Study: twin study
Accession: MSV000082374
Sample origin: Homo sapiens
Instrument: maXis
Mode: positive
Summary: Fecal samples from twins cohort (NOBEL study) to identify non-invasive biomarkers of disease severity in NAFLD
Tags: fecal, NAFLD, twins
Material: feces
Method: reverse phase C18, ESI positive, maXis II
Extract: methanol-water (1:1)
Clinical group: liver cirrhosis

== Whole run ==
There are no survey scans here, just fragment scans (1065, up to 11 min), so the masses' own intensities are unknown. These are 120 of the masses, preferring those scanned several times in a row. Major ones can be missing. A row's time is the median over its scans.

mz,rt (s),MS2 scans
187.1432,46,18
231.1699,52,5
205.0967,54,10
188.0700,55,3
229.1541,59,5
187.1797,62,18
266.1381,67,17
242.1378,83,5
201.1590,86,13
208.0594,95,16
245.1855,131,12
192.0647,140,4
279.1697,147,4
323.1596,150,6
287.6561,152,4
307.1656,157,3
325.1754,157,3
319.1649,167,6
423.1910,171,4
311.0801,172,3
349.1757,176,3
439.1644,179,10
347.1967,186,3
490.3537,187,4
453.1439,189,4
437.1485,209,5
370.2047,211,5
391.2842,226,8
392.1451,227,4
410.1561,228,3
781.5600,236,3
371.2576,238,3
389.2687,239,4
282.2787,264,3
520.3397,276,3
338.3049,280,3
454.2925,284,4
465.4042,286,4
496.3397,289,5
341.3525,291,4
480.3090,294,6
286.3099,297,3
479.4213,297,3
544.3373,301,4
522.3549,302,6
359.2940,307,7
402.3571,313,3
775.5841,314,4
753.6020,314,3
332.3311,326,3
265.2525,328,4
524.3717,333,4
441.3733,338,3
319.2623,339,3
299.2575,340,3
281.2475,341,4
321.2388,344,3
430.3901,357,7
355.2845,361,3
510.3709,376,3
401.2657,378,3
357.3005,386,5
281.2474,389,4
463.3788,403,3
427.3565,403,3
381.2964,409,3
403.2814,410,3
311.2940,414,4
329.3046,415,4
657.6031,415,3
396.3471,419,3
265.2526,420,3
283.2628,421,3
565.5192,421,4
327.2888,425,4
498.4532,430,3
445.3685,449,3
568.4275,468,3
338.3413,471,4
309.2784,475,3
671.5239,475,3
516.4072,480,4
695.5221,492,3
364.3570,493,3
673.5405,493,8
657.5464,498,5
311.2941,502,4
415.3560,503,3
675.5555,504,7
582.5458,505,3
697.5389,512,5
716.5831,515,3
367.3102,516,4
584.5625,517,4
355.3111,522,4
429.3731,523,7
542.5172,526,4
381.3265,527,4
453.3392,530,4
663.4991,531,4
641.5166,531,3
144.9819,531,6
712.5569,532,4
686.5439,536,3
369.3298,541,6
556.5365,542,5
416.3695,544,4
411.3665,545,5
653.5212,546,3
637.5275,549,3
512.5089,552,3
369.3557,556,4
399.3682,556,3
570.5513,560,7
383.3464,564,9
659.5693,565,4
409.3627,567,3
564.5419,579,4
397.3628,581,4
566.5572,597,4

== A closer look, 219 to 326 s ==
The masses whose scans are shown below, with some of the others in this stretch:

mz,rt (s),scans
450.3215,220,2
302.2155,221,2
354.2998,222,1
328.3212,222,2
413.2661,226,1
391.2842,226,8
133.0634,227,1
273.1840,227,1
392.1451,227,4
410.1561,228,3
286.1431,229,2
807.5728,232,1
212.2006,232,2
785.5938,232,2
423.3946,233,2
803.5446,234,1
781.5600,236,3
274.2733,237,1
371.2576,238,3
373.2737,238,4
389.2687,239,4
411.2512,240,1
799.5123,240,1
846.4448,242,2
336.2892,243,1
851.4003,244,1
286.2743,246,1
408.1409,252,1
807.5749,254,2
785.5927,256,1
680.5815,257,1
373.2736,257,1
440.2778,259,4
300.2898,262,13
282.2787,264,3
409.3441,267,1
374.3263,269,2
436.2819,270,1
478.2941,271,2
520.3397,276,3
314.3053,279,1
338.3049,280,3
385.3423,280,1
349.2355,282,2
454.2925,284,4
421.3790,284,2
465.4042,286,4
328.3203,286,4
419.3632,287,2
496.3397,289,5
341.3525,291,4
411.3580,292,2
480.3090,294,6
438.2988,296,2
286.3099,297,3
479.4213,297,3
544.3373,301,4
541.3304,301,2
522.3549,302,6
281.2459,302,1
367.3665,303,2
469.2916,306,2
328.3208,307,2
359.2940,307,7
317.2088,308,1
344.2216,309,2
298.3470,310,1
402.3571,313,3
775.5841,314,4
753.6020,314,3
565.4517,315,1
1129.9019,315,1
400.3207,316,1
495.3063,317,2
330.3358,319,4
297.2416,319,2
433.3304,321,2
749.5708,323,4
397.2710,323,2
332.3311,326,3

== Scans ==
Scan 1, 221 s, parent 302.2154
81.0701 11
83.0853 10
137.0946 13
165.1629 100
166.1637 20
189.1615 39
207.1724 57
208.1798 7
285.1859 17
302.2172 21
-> Ion formula C16H32NO2S+; adduct and structure open. Confidence 0.97.
Peak formulas, by exact mass:
- 285.1859 C16H29O2S+ (loss of NH3)
- 207.1724 C14H23O+
- 189.1615 C14H21+
- 165.1629 C12H21+
- 137.0946 C9H13O+
- 83.0853 C6H11+
- 81.0701 C6H9+

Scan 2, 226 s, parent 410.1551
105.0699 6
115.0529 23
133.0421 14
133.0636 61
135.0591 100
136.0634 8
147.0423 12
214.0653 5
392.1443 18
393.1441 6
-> Tentative: Ezetimibe (C24H21F2NO3, [M+H]+), O=C1C(CCC(O)c2ccc(F)cc2)C(c2ccc(O)cc2)N1c1ccc(F)cc1, or a close isomer.
Peak formulas, by exact mass:
- 392.1443 C24H20F2NO2+ (loss of H2O)
- 147.0423 C9H7O2+
- 135.0591 C9H8F+
- 133.0636 C9H9O+
- 115.0529 C9H7+

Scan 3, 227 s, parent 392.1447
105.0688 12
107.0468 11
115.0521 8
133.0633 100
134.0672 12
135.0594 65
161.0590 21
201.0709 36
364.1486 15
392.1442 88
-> Appears at about the same time as scan 2, and the two masses fit one molecule, C24H21F2NO3, as [M+H]+ there and [M+H-H2O]+ here. The ion is then C24H20F2NO2+.
Peak formulas, by exact mass:
- 392.1442 precursor
- 364.1486 C23H20F2NO+ (loss of CO)
- 201.0709 C10H11F2O2+
- 161.0590 C10H9O2+
- 135.0594 C9H8F+
- 133.0633 C9H9O+
- 105.0688 C8H9+

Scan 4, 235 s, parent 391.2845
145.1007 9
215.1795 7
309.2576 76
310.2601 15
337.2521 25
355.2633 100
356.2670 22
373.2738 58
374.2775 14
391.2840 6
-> Ion formula C24H39O4+; adduct and structure open. This scan alone may not settle the call.

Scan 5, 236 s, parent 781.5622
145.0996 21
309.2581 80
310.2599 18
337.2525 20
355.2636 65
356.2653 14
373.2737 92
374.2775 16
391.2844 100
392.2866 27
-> Ion formula C48H77O8+; adduct and structure open. This scan alone may not settle the call.

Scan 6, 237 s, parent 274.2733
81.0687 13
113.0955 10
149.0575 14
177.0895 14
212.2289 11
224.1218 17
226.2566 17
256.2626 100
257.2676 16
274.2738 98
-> Ion formula C16H36NO2+; adduct and structure open. Confidence 0.96.
Peak formulas, by exact mass:
- 274.2738 precursor
- 256.2626 C16H34NO+ (loss of H2O)
- 113.0955 C7H13O+
- 81.0687 C6H9+

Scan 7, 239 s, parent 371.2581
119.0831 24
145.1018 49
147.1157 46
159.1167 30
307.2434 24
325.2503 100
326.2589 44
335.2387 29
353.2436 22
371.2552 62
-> Ion formula C24H35O3+; adduct and structure open. This scan alone may not settle the call. Confidence 0.96.
Peak formulas, by exact mass:
- 371.2552 precursor
- 353.2436 C24H33O2+ (loss of H2O)
- 326.2589 C23H34O+•
- 325.2503 C23H33O+ (loss of CH2O2)
- 159.1167 C12H15+
- 147.1157 C11H15+

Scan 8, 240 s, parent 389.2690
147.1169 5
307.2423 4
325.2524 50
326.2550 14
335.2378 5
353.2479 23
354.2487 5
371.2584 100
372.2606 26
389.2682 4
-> Ion formula C24H37O4+; adduct and structure open. This scan alone may not settle the call.

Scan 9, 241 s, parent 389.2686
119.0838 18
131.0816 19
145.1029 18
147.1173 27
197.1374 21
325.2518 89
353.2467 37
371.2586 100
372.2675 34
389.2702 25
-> Ion formula probably C24H37O4+.

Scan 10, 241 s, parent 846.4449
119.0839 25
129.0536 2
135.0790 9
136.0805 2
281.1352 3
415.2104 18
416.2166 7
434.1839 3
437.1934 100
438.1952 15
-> Tentatively Dimethyldibenzylidene sorbitol, Cc1ccc(C2OC3COC(c4ccc(C)c(C)c4)OC3C(C(O)CO)O2)cc1C or a related isomer (C24H30O6, [2M+NH4]+). Another ion of the same compound would help confirm this. Confidence 0.52.
Peak formulas, by exact mass:
- 437.1934 C26H29O6+
- 415.2104 C24H31O6+
- 135.0790 C9H11O+
- 119.0839 C9H11+

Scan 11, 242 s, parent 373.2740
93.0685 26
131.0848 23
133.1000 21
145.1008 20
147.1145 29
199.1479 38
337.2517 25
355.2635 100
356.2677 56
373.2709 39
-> Ion formula C24H37O3+; adduct and structure open.

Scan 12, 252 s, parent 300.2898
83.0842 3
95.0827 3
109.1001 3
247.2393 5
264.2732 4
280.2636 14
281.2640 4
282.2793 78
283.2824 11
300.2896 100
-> Ion formula C18H38NO2+; adduct and structure open. This scan alone may not settle the call.

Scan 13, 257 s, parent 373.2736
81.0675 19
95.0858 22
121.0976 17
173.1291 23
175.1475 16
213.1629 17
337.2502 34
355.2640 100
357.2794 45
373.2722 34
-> Ion formula C24H37O3+; adduct and structure open.

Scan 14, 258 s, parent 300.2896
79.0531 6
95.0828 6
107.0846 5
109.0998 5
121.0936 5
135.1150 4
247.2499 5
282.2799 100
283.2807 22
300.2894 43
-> Ion formula C18H38NO2+; adduct and structure open.

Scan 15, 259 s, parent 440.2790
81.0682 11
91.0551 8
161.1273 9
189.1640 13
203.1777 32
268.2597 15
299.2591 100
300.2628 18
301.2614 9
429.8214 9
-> Ion formula probably C27H38NO4+. Confidence 0.52.
Peak formulas, by exact mass:
- 299.2591 C21H33N+•
- 203.1777 C15H23+

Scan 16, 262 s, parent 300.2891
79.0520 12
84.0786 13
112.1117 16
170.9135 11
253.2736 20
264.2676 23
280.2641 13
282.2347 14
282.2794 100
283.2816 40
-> Ion C18H38NO2+, likely [M+H]+ of C18H37NO2; structure open.

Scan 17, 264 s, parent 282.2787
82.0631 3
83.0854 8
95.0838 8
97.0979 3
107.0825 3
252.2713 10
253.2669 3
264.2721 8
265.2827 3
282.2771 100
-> Ion formula C18H36NO+; adduct and structure open.

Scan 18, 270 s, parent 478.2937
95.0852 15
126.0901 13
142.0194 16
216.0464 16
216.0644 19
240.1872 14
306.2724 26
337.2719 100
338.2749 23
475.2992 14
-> [M+H]+ of LPE 18:2, C23H44NO7P (rule-based lipid annotation). The chain is known only by its carbons and double bonds.
Peak formulas, by exact mass:
- 337.2719 C21H37O3+
- 216.0644 C12H10NO3+
- 126.0901 C7H12NO+
- 95.0852 C7H11+

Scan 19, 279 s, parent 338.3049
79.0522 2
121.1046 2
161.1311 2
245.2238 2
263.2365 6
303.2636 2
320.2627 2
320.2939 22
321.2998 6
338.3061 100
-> Precursor loses H2O to 320.2939. Formula candidates: C21H40NO2+ 0.91. Top candidate: [M+H]+ of C21H39NO2. Under C21H40NO2+: assigned ions: 320.2939 C21H38NO+, 263.2365 C18H31O+, 245.2238 C18H29+, 161.1311 C12H17+. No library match.

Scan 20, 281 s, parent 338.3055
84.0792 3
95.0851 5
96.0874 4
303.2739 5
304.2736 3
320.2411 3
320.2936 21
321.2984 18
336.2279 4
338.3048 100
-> Ion formula C21H40NO2+; adduct and structure open.

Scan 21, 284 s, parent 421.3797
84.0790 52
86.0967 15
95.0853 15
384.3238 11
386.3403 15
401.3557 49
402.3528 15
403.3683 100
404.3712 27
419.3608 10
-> Precursor loses H2O to 403.3683, H2O + NH3 to 386.3403. By mass alone: 95.0853 C7H11+, 86.0967 C5H12N+. Often a marker: 86.0967 (leucine or isoleucine immonium); isomers are possible. Formula: undetermined. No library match.

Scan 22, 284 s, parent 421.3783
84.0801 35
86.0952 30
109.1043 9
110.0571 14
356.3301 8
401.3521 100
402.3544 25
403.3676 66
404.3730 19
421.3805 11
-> Ion formula probably C26H49N2O2+.

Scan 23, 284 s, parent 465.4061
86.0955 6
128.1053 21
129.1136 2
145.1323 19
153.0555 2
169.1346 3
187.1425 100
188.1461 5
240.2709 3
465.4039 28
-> By mass alone: 86.0955 C5H12N+. Formula candidates: C28H53N2O3+ 0.42. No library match.

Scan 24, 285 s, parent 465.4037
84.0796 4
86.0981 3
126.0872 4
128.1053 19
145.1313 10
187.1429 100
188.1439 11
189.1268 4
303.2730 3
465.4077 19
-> Formula candidates: C28H53N2O3+ 0.65. Top candidate: [M+H]+ of C28H52N2O3. Under C28H53N2O3+: fragment formulas: 187.1429 C9H19N2O2+, 128.1053 C7H14NO+, 84.0796 C5H10N+. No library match.

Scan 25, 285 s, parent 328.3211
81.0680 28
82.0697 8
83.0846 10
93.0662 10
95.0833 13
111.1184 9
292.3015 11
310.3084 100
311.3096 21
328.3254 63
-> Precursor loses H2O to 310.3084. Formula candidates: C20H42NO2+ 0.66. Top candidate: [M+H]+ of C20H41NO2. Under C20H42NO2+: peaks explained: 310.3084 C20H40NO+, 83.0846 C6H11+. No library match.

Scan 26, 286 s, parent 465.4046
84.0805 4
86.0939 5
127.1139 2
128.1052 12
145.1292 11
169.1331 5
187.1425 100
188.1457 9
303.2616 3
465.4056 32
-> Formula candidates: C28H53N2O3+ 0.49. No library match.

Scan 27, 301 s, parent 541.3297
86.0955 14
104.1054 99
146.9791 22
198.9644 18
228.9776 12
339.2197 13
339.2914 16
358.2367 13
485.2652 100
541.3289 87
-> Precursor loses C4H8 to 485.2652. By mass alone: 104.1054 C5H14NO+, 86.0955 C5H12N+. Often a marker: 104.1054 (choline); isomers are possible. Formula: undetermined. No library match.

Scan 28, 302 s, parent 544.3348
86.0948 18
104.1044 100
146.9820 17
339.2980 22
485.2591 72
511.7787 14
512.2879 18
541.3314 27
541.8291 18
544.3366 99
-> Ion formula C26H52NNaO7P+; adduct and structure open.

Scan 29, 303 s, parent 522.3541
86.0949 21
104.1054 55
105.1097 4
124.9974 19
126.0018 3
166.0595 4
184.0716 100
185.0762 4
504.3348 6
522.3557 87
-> Fragments are those of a lysophosphatidylcholine. Mass fits LPC 18:1, C26H52NO7P, as [M+H]+.
Peak formulas, by exact mass:
- 522.3557 precursor
- 184.0716 C5H15NO4P+
- 104.1054 C5H14NO+
- 86.0949 C5H12N+

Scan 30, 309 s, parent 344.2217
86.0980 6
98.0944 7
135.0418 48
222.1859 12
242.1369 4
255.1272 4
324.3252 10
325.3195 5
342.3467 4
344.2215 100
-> Ion formula C21H30NO3+; adduct and structure open.

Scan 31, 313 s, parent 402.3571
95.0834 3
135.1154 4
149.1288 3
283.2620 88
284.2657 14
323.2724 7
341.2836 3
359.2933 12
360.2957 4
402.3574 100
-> Tentatively 2-hexadecanoyloxyethyl-bis(2-hydroxyethyl)-methylazanium, CCCCCCCCCCCCCCCC(=O)OCC[N+](C)(CCO)CCO or a related isomer (C23H48NO4, [M]+). This scan alone may not settle the call. Confidence 0.64.
Peak formulas, by exact mass:
- 402.3574 precursor
- 283.2620 C18H35O2+
- 135.1154 C10H15+

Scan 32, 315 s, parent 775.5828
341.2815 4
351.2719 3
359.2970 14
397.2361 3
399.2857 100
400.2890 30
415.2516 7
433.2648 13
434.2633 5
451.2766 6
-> Ion formula C48H80NaO6+; adduct and structure open. This scan alone may not settle the call. Confidence 0.97.
Peak formulas, by exact mass:
- 451.2766 C27H40NaO4+
- 341.2815 C24H37O+

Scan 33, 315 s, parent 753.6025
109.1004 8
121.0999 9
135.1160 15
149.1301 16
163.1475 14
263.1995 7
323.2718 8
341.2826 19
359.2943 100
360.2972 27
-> Ion formula C48H81O6+; adduct and structure open.

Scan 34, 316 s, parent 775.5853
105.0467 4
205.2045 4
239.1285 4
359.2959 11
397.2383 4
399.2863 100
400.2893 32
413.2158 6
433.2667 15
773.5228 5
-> Ion formula probably C48H80NaO6+. Confidence 0.86.
Peak formulas, by exact mass:
- 433.2667 C27H38NaO3+

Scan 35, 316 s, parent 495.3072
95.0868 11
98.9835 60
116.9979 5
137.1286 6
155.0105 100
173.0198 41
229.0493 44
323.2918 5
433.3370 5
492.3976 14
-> Ion formula probably C24H48O8P+. This scan alone may not settle the call.

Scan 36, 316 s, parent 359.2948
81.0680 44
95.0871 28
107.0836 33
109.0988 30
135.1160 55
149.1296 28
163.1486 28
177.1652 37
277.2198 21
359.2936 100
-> Ion formula C24H39O2+; adduct and structure open. May be an in-source fragment. Much of the strong signal is not assigned to this ion.

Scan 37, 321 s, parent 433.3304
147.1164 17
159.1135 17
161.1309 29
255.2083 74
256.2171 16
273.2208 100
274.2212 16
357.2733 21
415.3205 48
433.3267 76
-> Ion formula C27H45O4+; adduct and structure open. This scan alone may not settle the call. Confidence 0.97.
Structure candidates for C27H44O4 [M+H]+, most likely first:
- CC1COC(C2(O)OC3CC4C5CCC6CC(O)CCC6(C)C5CCC4(C)C3C2C)C1 20%
- CC1COC2(OC3CC4C5CCC6CC(O)CCC6(C)C5CCC4(C)C3C2C)C1CO 9%
- Barbourgenin, CC1C2C(CC3C4CCC5CC(O)CCC5(C)C4CCC32C)OC12CCC(CO)CO2 4%
- CC1COC2(OC3CC4C5CCC6CC(O)CCC6(C)C5CCC4(C)C3C2C)C(O)C1 3%
- other 64%
Peak formulas, by exact mass:
- 273.2208 C19H29O+
- 256.2171 C19H28+•
- 255.2083 C19H27+
- 161.1309 C12H17+
- 147.1164 C11H15+

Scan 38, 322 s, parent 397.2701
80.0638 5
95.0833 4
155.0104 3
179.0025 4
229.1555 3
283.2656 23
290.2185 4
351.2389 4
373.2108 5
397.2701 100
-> Ion formula C24H38NaO3+; adduct and structure open. Another ion of the same compound would help confirm this.

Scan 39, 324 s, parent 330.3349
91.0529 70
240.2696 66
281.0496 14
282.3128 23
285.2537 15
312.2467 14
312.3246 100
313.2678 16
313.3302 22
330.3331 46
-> Ion formula probably C20H44NO2+.

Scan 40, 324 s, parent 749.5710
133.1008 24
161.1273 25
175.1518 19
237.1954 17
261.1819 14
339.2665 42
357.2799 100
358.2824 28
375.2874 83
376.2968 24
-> Ion formula probably C48H77O6+. This scan alone may not settle the call. Confidence 0.75.
Peak formulas, by exact mass:
- 376.2968 C24H40O3+•
- 375.2874 C24H39O3+
- 339.2665 C24H35O+
- 261.1819 C17H25O2+
- 133.1008 C10H13+

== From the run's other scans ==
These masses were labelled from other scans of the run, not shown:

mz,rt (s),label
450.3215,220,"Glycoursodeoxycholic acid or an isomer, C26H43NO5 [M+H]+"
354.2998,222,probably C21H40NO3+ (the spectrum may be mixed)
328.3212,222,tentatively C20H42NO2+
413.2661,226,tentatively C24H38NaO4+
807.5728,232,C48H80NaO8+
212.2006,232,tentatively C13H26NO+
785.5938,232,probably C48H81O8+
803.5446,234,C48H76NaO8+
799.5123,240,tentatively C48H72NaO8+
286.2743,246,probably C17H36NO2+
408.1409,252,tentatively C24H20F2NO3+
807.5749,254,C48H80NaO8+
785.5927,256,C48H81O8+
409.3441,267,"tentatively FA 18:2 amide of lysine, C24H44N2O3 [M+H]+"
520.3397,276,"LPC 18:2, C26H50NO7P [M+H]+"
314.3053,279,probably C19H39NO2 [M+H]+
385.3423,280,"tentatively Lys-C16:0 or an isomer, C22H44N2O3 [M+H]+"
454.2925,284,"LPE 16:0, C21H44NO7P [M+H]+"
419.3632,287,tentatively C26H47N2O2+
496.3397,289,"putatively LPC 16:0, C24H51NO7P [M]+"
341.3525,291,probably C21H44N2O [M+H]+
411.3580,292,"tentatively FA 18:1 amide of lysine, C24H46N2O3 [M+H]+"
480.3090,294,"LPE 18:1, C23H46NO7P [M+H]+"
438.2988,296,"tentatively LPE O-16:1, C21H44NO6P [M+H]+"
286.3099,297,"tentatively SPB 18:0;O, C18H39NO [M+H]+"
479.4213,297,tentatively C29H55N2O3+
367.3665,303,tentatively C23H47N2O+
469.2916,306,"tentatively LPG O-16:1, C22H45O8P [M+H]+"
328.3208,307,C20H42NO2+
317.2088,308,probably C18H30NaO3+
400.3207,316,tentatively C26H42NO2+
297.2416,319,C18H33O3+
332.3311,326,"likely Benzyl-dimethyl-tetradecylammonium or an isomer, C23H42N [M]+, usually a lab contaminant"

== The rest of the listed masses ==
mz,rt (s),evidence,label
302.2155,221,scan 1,C16H32NO2S+
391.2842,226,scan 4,probably C24H39O4+
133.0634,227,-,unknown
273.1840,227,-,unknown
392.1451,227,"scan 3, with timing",probably [M+H-H2O]+ of the molecule that gives 410.1561 (tentatively Ezetimibe or an isomer)
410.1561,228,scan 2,"tentatively Ezetimibe or an isomer, C24H21F2NO3 [M+H]+"
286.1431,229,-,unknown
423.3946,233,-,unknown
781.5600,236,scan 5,probably C48H77O8+
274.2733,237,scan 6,C16H36NO2+
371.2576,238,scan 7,probably C24H35O3+
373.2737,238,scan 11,probably C24H37O3+
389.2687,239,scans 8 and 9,probably C24H37O4+
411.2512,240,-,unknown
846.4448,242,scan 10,"tentatively Dimethyldibenzylidene sorbitol or an isomer, C24H30O6 [2M+NH4]+"
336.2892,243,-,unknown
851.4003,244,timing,probably [2M+Na]+ of the molecule that gives 846.4448 (tentatively Dimethyldibenzylidene sorbitol or an isomer)
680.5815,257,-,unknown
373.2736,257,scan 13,probably C24H37O3+
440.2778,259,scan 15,tentatively C27H38NO4+
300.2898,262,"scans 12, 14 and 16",probably C18H37NO2 [M+H]+
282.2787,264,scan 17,probably C18H36NO+
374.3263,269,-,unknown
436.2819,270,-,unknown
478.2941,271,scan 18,"LPE 18:2, C23H44NO7P [M+H]+"
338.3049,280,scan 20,probably C21H40NO2+
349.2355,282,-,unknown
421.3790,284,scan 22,tentatively C26H49N2O2+
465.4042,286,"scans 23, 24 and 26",unknown
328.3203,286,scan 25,unknown
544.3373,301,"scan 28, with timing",probably [M+Na]+ of the molecule that gives 522.3549 (LPC 18:1)
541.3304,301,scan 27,unknown
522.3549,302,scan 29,"LPC 18:1, C26H52NO7P [M+H]+"
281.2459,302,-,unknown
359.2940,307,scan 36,probably C24H39O2+ (the spectrum may be mixed)
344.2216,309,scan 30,probably C21H30NO3+
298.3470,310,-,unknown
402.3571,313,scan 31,"tentatively 2-hexadecanoyloxyethyl-bis(2-hydroxyethyl)-methylazanium or an isomer, C23H48NO4 [M]+, usually a lab contaminant"
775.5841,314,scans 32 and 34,probably C48H80NaO6+
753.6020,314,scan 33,probably C48H81O6+
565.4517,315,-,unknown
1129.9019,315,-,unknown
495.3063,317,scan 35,tentatively C24H48O8P+
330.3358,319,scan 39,tentatively C20H44NO2+
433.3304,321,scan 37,probably C27H45O4+
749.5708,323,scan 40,tentatively C48H77O6+
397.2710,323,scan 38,probably C24H38NaO3+

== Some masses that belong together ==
- At 228 s, 2 masses probably come from one molecule, tentatively Ezetimibe or an isomer (C24H21F2NO3): 410.1561 [M+H]+ and 392.1451 [M+H-H2O]+.
- At 242 s, 2 masses probably come from one molecule, tentatively Dimethyldibenzylidene sorbitol or an isomer (C24H30O6): 846.4448 [2M+NH4]+ and 851.4003 [2M+Na]+.
- At 302 s, 2 masses probably come from one molecule, LPC 18:1 (C26H52NO7P): 522.3549 [M+H]+ and 544.3373 [M+Na]+.